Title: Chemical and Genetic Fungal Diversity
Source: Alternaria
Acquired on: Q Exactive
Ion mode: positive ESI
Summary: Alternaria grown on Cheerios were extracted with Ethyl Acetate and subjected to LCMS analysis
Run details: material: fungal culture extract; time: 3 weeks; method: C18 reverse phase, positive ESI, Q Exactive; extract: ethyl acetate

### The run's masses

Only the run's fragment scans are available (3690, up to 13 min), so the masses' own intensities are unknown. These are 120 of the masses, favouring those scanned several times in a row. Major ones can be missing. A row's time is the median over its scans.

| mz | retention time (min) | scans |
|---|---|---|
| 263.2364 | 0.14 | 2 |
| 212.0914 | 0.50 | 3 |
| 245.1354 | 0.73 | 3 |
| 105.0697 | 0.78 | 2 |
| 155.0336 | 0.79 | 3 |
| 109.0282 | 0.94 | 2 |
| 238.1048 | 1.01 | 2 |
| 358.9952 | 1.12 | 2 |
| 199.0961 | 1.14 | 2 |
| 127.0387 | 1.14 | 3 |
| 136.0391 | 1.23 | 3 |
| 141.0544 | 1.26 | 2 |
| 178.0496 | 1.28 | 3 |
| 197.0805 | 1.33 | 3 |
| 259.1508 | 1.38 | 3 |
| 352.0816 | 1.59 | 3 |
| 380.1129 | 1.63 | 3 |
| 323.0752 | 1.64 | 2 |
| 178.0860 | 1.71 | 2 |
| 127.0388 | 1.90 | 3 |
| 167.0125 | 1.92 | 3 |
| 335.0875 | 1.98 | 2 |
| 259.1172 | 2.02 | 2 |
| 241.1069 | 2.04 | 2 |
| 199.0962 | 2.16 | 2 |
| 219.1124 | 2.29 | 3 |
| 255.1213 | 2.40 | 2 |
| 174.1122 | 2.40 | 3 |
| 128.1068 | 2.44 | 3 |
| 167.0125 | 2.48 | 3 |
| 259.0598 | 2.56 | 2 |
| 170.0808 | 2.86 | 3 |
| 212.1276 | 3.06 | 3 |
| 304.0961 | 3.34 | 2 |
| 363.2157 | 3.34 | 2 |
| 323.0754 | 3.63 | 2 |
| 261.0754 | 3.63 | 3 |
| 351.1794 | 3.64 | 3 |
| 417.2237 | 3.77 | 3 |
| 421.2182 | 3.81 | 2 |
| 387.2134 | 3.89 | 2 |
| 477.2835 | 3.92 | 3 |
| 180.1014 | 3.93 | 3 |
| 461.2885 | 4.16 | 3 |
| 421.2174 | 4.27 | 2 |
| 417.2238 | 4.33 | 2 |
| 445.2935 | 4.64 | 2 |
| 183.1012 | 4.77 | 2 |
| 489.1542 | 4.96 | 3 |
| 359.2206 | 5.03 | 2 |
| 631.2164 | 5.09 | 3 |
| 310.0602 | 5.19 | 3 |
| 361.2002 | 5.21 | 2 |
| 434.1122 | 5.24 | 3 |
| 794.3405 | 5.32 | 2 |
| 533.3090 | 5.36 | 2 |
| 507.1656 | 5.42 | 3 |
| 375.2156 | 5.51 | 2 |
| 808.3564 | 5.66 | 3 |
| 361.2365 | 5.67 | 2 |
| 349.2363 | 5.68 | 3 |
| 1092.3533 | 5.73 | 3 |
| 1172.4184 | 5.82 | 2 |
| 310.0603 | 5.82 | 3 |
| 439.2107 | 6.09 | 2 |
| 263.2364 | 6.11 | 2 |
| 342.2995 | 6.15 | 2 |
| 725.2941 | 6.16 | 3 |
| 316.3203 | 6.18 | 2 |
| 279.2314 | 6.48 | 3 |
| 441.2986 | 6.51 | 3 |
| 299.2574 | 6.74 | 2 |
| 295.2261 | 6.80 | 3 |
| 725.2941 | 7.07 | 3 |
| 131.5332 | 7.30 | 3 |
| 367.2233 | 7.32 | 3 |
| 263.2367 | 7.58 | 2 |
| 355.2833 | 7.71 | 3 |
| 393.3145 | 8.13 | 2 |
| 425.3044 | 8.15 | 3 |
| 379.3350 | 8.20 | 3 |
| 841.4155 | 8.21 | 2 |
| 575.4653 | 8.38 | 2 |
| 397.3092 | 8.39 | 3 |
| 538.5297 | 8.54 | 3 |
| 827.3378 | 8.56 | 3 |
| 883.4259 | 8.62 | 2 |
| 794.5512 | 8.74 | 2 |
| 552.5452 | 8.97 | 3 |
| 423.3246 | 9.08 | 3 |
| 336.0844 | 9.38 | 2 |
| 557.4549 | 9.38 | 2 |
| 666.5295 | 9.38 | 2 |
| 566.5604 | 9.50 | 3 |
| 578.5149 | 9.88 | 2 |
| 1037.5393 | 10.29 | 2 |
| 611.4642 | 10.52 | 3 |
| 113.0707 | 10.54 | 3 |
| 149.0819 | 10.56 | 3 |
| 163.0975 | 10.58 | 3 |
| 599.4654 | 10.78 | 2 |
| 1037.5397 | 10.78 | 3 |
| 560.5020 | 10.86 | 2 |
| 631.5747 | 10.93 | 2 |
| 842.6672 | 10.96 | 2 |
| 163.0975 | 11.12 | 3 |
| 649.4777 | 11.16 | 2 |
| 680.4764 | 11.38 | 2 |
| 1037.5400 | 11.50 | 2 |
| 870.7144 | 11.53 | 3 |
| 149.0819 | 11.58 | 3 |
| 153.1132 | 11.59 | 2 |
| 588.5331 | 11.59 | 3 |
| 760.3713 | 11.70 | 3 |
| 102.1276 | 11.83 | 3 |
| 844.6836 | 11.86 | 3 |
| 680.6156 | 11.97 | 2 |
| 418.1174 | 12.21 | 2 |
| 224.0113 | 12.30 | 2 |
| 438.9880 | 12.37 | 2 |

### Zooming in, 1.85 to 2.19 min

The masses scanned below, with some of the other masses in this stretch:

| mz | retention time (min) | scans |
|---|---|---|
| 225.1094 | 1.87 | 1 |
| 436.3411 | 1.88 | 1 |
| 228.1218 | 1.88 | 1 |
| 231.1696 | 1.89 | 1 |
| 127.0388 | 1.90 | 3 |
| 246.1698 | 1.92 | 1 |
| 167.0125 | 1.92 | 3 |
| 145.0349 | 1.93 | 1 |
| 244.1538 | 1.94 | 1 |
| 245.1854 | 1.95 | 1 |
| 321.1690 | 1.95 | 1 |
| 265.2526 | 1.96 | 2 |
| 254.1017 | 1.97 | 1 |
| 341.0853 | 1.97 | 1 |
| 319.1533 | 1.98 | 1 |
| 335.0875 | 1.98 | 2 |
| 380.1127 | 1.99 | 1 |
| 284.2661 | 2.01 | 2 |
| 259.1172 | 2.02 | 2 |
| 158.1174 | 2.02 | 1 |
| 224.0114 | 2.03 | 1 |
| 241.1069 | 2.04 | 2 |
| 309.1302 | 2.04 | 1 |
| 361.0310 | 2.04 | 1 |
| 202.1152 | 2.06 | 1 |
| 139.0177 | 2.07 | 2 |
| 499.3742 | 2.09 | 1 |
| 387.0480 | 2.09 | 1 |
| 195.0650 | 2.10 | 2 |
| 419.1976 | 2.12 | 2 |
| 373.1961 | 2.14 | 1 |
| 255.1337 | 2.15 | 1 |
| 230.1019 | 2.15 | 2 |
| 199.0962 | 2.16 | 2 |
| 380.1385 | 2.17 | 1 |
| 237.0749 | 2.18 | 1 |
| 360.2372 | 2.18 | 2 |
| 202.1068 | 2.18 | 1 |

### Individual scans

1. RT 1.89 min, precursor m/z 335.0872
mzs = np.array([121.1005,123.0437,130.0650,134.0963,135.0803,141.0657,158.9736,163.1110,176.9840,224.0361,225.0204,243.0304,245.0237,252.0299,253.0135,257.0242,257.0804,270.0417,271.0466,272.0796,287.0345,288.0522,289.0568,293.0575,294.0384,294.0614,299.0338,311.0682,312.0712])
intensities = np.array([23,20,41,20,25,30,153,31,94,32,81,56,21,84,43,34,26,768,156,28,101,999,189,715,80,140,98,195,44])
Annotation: Likely calcium adduct ion: CaC11H21NO8+.

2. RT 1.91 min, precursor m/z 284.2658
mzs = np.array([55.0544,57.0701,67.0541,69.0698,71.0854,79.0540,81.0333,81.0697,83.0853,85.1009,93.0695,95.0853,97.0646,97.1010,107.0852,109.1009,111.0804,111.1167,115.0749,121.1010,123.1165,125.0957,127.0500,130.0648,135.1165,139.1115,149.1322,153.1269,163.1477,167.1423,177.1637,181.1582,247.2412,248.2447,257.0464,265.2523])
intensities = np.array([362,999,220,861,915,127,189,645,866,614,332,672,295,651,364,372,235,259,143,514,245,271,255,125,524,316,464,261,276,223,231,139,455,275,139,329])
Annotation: Ion formula C18H35O2+; adduct and structure open. The selected precursor is its M+1 isotope peak.

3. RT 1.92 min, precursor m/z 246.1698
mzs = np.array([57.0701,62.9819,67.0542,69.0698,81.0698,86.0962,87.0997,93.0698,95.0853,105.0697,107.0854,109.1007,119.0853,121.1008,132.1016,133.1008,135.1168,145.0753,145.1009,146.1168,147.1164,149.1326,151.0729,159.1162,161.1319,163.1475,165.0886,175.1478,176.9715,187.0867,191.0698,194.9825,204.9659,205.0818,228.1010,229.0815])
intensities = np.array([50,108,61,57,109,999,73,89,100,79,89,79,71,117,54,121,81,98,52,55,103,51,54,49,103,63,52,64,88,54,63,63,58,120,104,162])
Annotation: Ion formula probably C12H24NO4+. Likely class: Carboxylic acids and derivatives.
Peaks: 57.0701 = C4H9+ (loss of C8H15NO4); 67.0542 = C5H7+ (loss of C7H17NO4); 69.0698 = C5H9+ (loss of C7H15NO4); 81.0698 = C6H9+ (loss of C6H15NO4); 86.0962 = C5H12N+ (loss of C7H12O4); 93.0698 = C7H9+; 95.0853 = C7H11+ (loss of C5H13NO4); 105.0697 = C8H9+; 107.0854 = C8H11+; 109.1007 = C8H13+ (loss of C4H11NO4); 119.0853 = C9H11+; 132.1016 = C6H14NO2+ (loss of C6H10O2); 133.1008 = C10H13+; 135.1168 = C10H15+; 145.1009 = C11H13+; 146.1168 = C7H16NO2+ (loss of C5H8O2); 147.1164 = C11H15+; 149.1326 = C11H17+

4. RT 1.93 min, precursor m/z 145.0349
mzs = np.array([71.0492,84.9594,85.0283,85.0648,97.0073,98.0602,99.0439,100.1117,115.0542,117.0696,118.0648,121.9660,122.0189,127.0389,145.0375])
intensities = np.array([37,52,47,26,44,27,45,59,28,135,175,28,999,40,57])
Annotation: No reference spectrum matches. No formula scored well.

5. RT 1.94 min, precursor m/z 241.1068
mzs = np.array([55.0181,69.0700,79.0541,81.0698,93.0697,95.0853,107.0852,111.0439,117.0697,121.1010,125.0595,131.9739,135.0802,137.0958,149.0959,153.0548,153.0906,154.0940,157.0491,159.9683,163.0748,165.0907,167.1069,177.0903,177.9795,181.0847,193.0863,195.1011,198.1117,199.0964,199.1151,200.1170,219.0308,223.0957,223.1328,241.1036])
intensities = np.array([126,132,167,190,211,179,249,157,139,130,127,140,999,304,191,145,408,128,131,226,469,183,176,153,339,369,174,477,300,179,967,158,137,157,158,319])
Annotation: C12H17O5+; most likely C12H16O5 as [M+H]+. No structure assigned.
Peaks: 55.0181 = C3H3O+ (loss of C9H14O4); 69.0700 = C5H9+ (loss of C7H8O5); 79.0541 = C6H7+ (loss of C6H10O5); 81.0698 = C6H9+ (loss of C6H8O5); 93.0697 = C7H9+ (loss of C5H8O5); 95.0853 = C7H11+ (loss of C5H6O5); 107.0852 = C8H11+ (loss of C4H6O5); 111.0439 = C6H7O2+ (loss of C6H10O3); 117.0697 = C9H9+ (loss of C3H8O5); 125.0595 = C7H9O2+ (loss of C5H8O3); 135.0802 = C9H11O+ (loss of C3H6O4); 137.0958 = C9H13O+ (loss of C3H4O4); 149.0959 = C10H13O+ (loss of C2H4O4); 153.0548 = C8H9O3+ (loss of C4H8O2); 153.0906 = C9H13O2+ (loss of C3H4O3); 157.0491 = C7H9O4+ (loss of C5H8O); 163.0748 = C10H11O2+ (loss of C2H6O3); 165.0907 = C10H13O2+ (loss of C2H4O3); 167.1069 = C10H15O2+ (loss of C2H2O3); 177.0903 = C11H13O2+ (loss of CH2O2 + H2O); 181.0847 = C10H13O3+ (loss of C2H4O2); 193.0863 = C11H13O3+ (loss of CH4O2); 195.1011 = C11H15O3+ (loss of CH2O2); 199.0964 = C10H15O4+ (loss of C2H2O); 223.0957 = C12H15O4+ (loss of H2O)

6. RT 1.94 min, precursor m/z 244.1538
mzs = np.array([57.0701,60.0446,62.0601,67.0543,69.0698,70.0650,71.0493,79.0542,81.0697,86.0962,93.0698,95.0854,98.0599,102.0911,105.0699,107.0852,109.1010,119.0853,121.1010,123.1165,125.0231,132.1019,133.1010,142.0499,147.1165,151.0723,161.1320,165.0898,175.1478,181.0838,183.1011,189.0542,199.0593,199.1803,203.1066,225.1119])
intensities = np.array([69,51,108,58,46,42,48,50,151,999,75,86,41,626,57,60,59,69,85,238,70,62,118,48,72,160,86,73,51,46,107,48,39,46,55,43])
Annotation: Ion formula C12H22NO4+; adduct and structure open. A better scan would help confirm this.
Peaks: 57.0701 = C4H9+ (loss of C8H13NO4); 60.0446 = C2H6NO+ (loss of C10H16O3); 62.0601 = C2H8NO+ (loss of C10H14O3); 67.0543 = C5H7+ (loss of C7H15NO4); 69.0698 = C5H9+ (loss of C7H13NO4); 70.0650 = C4H8N+ (loss of C8H14O4); 71.0493 = C4H7O+ (loss of C8H15NO3); 79.0542 = C6H7+ (loss of C6H15NO4); 81.0697 = C6H9+ (loss of C6H13NO4); 86.0962 = C5H12N+ (loss of C7H10O4); 93.0698 = C7H9+ (loss of C5H13NO4); 95.0854 = C7H11+ (loss of C5H11NO4); 98.0599 = C5H8NO+ (loss of C7H14O3); 102.0911 = C5H12NO+ (loss of C7H10O3); 105.0699 = C8H9+; 107.0852 = C8H11+ (loss of C4H11NO4); 109.1010 = C8H13+ (loss of C4H9NO4); 119.0853 = C9H11+; 123.1165 = C9H15+ (loss of C3H7NO4); 125.0231 = C6H5O3+; 132.1019 = C6H14NO2+ (loss of C6H8O2); 133.1010 = C10H13+; 142.0499 = C6H8NO3+ (loss of C6H14O); 147.1165 = C11H15+; 165.0898 = C10H13O2+; 183.1011 = C10H15O3+ (loss of C2H7NO)

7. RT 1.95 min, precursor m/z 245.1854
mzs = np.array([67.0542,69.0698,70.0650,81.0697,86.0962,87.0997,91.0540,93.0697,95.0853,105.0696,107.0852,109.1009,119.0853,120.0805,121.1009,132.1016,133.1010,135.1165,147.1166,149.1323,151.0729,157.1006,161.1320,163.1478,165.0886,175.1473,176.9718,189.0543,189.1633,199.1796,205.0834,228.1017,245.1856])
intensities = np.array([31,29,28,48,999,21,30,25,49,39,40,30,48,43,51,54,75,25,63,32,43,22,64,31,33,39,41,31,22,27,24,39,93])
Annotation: C12H25N2O3+; most likely C12H24N2O3 as [M+H]+. No structure assigned. A better scan would help confirm this.
Peaks: 81.0697 = C6H9+ (loss of C6H16N2O3); 86.0962 = C5H12N+ (loss of C7H13NO3); 95.0853 = C7H11+ (loss of C5H14N2O3); 119.0853 = C9H11+; 120.0805 = C8H10N+; 132.1016 = C6H14NO2+ (loss of C6H11NO); 133.1010 = C10H13+; 147.1166 = C11H15+; 245.1856 = precursor
Structure candidates for C12H24N2O3 [M+H]+, most likely first: H-Leu-Ile-OH, CCC(C)C(NC(=O)C(N)CC(C)C)C(=O)O (0.06); Leucylleucine, CC(C)CC(N)C(=O)NC(CC(C)C)C(=O)O (0.05); Isoleucylisoleucine, CCC(C)C(N)C(=O)NC(C(=O)O)C(C)CC (0.03); something else (0.86)

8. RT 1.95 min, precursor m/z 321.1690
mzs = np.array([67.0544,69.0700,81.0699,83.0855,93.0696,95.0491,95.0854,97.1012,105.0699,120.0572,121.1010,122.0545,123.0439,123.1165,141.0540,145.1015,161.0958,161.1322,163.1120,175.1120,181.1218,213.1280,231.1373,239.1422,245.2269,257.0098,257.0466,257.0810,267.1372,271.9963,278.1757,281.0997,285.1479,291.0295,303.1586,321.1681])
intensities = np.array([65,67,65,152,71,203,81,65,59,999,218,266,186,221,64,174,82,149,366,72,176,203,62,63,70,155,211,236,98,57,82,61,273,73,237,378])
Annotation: C18H25O5+; most likely C18H24O5 as [M+H]+. No structure assigned.
Peaks: 67.0544 = C5H7+; 69.0700 = C5H9+; 81.0699 = C6H9+; 83.0855 = C6H11+; 93.0696 = C7H9+; 95.0491 = C6H7O+; 95.0854 = C7H11+; 97.1012 = C7H13+; 105.0699 = C8H9+; 120.0572 = C8H8O+•; 123.0439 = C7H7O2+ (loss of C11H18O3); 123.1165 = C9H15+ (loss of C9H10O5); 141.0540 = C7H9O3+ (loss of C11H16O2); 145.1015 = C11H13+ (loss of C7H12O5); 161.0958 = C11H13O+ (loss of C7H12O4); 161.1322 = C12H17+ (loss of C6H8O5); 163.1120 = C11H15O+ (loss of C7H10O4); 175.1120 = C12H15O+ (loss of C6H10O4); 181.1218 = C11H17O2+ (loss of C7H8O3); 231.1373 = C15H19O2+ (loss of C3H6O3); 239.1422 = C17H19O+; 267.1372 = C18H19O2+ (loss of 3 H2O); 285.1479 = C18H21O3+ (loss of 2 H2O); 303.1586 = C18H23O4+ (loss of H2O); 321.1681 = precursor

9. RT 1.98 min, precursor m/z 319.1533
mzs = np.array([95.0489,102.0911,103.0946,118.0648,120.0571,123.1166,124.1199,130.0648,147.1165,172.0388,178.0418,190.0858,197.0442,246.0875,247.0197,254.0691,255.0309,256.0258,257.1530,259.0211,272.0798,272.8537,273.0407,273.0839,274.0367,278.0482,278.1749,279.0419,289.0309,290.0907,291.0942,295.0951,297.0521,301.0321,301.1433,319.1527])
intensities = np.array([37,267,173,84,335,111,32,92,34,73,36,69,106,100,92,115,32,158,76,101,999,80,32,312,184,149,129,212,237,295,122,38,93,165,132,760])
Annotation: Ion formula C18H23O5+; adduct and structure open. A better scan would help confirm this. Much of the strong signal is not assigned to this ion.

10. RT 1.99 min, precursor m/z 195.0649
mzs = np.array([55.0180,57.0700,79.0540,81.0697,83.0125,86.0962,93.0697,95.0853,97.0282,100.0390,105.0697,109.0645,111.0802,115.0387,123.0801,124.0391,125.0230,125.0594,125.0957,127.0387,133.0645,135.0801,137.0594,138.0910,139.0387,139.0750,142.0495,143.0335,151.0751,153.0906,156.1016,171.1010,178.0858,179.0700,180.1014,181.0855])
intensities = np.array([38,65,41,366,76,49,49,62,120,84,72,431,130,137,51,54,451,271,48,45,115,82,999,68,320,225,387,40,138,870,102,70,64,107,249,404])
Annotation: C10H11O4+; most likely C10H10O4 as [M+H]+. No structure assigned.
Peaks: 79.0540 = C6H7+ (loss of C4H4O4); 81.0697 = C6H9+ (loss of C4H2O4); 83.0125 = C4H3O2+ (loss of C6H8O2); 93.0697 = C7H9+ (loss of C3H2O4); 95.0853 = C7H11+ (loss of C3O4); 97.0282 = C5H5O2+ (loss of C5H6O2); 105.0697 = C8H9+ (loss of C2H2O4); 109.0645 = C7H9O+ (loss of C3H2O3); 111.0802 = C7H11O+ (loss of C3O3); 115.0387 = C5H7O3+ (loss of C5H4O); 123.0801 = C8H11O+ (loss of C2O3); 125.0230 = C6H5O3+ (loss of C4H6O); 125.0594 = C7H9O2+ (loss of C3H2O2); 127.0387 = C6H7O3+ (loss of C4H4O); 133.0645 = C9H9O+ (loss of CH2O3); 137.0594 = C8H9O2+ (loss of C2H2O2); 139.0387 = C7H7O3+ (loss of C3H4O); 139.0750 = C8H11O2+ (loss of C2O2); 143.0335 = C6H7O4+ (loss of C4H4); 151.0751 = C9H11O2+ (loss of CO2)

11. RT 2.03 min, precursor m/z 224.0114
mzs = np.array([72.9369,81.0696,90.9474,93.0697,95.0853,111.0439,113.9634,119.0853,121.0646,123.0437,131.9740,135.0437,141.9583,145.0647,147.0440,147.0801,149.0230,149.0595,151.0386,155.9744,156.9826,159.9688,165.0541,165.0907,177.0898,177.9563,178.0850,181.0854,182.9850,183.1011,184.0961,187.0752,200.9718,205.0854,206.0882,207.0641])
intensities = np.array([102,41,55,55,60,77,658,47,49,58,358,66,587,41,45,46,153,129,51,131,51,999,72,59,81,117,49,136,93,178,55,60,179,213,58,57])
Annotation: Likely iron adduct ion: FeC7H10N3O2+.

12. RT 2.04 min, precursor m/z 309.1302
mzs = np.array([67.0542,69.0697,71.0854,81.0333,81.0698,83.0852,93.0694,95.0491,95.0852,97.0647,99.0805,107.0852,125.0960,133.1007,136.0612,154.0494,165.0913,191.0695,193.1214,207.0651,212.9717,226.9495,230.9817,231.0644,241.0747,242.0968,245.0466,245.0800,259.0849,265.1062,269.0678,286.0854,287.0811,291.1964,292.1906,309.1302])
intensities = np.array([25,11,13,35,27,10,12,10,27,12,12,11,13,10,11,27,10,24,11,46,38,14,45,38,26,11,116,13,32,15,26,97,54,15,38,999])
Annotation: Ion formula C14H22NaO6+; adduct and structure open. A better scan would help confirm this.

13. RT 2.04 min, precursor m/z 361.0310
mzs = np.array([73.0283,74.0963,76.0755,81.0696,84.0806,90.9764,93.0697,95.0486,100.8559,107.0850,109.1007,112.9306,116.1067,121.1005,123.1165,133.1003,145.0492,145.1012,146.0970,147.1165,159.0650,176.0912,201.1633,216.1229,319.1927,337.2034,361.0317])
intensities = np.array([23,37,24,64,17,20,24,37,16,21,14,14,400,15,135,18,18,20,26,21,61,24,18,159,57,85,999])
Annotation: Ion formula probably C15H14KO8+. This ion alone may not settle the call.

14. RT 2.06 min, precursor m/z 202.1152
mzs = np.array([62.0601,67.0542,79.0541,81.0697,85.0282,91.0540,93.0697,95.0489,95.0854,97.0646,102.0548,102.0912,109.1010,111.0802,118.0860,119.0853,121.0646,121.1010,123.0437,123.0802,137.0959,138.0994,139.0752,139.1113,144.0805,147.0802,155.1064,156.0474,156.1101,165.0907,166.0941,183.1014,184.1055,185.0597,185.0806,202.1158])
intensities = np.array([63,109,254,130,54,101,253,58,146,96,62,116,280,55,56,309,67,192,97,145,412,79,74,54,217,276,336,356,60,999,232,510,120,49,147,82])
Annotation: C10H17O4+; most likely C10H16O4 as [M+H]+. No structure assigned. The selected precursor is its M+1 isotope peak.

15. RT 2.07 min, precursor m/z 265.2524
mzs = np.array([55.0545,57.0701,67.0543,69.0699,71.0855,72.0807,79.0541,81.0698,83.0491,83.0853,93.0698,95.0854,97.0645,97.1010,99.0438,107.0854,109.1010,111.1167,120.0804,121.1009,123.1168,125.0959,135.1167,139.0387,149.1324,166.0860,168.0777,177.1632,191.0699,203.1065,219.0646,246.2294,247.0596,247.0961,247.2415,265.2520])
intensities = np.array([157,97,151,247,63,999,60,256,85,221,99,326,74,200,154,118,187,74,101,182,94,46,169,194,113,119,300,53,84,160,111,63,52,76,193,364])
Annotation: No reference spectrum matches. No formula scored well. Losses from the precursor: H2O to 247.2415. Fragments with one fitting formula: 149.1324 C11H17+, 135.1167 C10H15+, 123.1168 C9H15+, 111.1167 C8H15+, 109.1010 C8H13+, 107.0854 C8H11+, 97.1010 C7H13+, 97.0645 C6H9O+, 95.0854 C7H11+, 93.0698 C7H9+, 83.0853 C6H11+, 83.0491 C5H7O+, 81.0698 C6H9+, 79.0541 C6H7+, 71.0855 C5H11+, 69.0699 C5H9+, 67.0543 C5H7+, 57.0701 C4H9+, 55.0545 C4H7+.

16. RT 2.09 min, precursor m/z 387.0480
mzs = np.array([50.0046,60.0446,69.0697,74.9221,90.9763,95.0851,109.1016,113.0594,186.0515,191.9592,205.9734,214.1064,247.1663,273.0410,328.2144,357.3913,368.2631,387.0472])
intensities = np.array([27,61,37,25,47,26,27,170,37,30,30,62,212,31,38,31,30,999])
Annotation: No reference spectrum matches. No formula scored well. Fragments with one fitting formula: 113.0594 C6H9O2+, 95.0851 C7H11+, 69.0697 C5H9+, 60.0446 C2H6NO+.

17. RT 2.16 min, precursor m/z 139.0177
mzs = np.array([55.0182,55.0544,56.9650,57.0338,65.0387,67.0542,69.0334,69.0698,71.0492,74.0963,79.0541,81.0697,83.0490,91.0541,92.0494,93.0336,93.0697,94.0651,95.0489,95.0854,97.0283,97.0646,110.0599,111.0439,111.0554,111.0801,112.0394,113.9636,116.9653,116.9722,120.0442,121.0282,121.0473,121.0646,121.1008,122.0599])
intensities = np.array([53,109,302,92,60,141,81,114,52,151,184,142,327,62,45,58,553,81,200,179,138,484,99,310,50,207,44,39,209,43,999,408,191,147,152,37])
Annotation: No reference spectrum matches. No formula scored well. Fragments with one fitting formula: 71.0492 C4H7O+, 65.0387 C5H5+, 57.0338 C3H5O+, 55.0544 C4H7+.

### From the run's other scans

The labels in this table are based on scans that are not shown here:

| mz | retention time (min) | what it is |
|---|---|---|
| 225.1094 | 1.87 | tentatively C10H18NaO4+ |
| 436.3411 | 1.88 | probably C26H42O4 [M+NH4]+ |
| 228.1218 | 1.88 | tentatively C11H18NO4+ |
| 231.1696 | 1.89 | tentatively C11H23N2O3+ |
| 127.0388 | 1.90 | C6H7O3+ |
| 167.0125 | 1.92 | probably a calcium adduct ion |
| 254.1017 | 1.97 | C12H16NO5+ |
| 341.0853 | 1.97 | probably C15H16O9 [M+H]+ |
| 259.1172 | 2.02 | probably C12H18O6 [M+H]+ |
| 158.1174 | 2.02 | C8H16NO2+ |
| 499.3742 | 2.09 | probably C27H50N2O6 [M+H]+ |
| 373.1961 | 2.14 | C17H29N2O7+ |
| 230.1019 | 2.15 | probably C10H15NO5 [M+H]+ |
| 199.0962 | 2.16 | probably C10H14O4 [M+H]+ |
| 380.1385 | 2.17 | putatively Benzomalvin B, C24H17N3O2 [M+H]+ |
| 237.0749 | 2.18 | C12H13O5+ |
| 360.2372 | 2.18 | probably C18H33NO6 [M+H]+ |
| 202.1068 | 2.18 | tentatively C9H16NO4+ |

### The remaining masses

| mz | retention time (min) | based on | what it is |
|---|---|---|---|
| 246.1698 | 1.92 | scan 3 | tentatively C12H24NO4+ |
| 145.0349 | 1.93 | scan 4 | unlabelled |
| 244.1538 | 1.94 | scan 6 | probably C12H22NO4+ |
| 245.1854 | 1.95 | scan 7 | probably C12H24N2O3 [M+H]+ |
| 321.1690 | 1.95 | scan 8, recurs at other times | probably C18H24O5 [M+H]+ (perhaps background, or a peak's tail) |
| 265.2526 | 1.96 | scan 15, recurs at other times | unlabelled (perhaps background, or a peak's tail) |
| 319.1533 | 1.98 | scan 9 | probably C18H23O5+ (the spectrum may be mixed) |
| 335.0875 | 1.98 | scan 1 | probably a calcium adduct ion |
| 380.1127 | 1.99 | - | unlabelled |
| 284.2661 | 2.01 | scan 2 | perhaps an isotope peak of C18H35O2+ |
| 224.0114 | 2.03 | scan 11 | probably an iron adduct ion |
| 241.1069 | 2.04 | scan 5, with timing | probably [M+H-H2O]+ of the molecule that gives 259.1172 (C12H18O6) |
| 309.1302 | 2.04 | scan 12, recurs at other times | probably C14H22NaO6+ (perhaps background, or a peak's tail) |
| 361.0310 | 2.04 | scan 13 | tentatively C15H14KO8+ |
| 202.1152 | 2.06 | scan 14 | perhaps an isotope peak of C10H17O4+ |
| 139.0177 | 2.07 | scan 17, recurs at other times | unlabelled (perhaps background, or a peak's tail) |
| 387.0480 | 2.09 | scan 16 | unlabelled |
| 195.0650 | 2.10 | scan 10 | probably C10H10O4 [M+H]+ |
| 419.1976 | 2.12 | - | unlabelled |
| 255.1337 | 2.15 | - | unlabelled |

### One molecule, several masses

- At 2.02 min, 2 masses probably come from one molecule, C12H18O6: 259.1172 [M+H]+ and 241.1069 [M+H-H2O]+.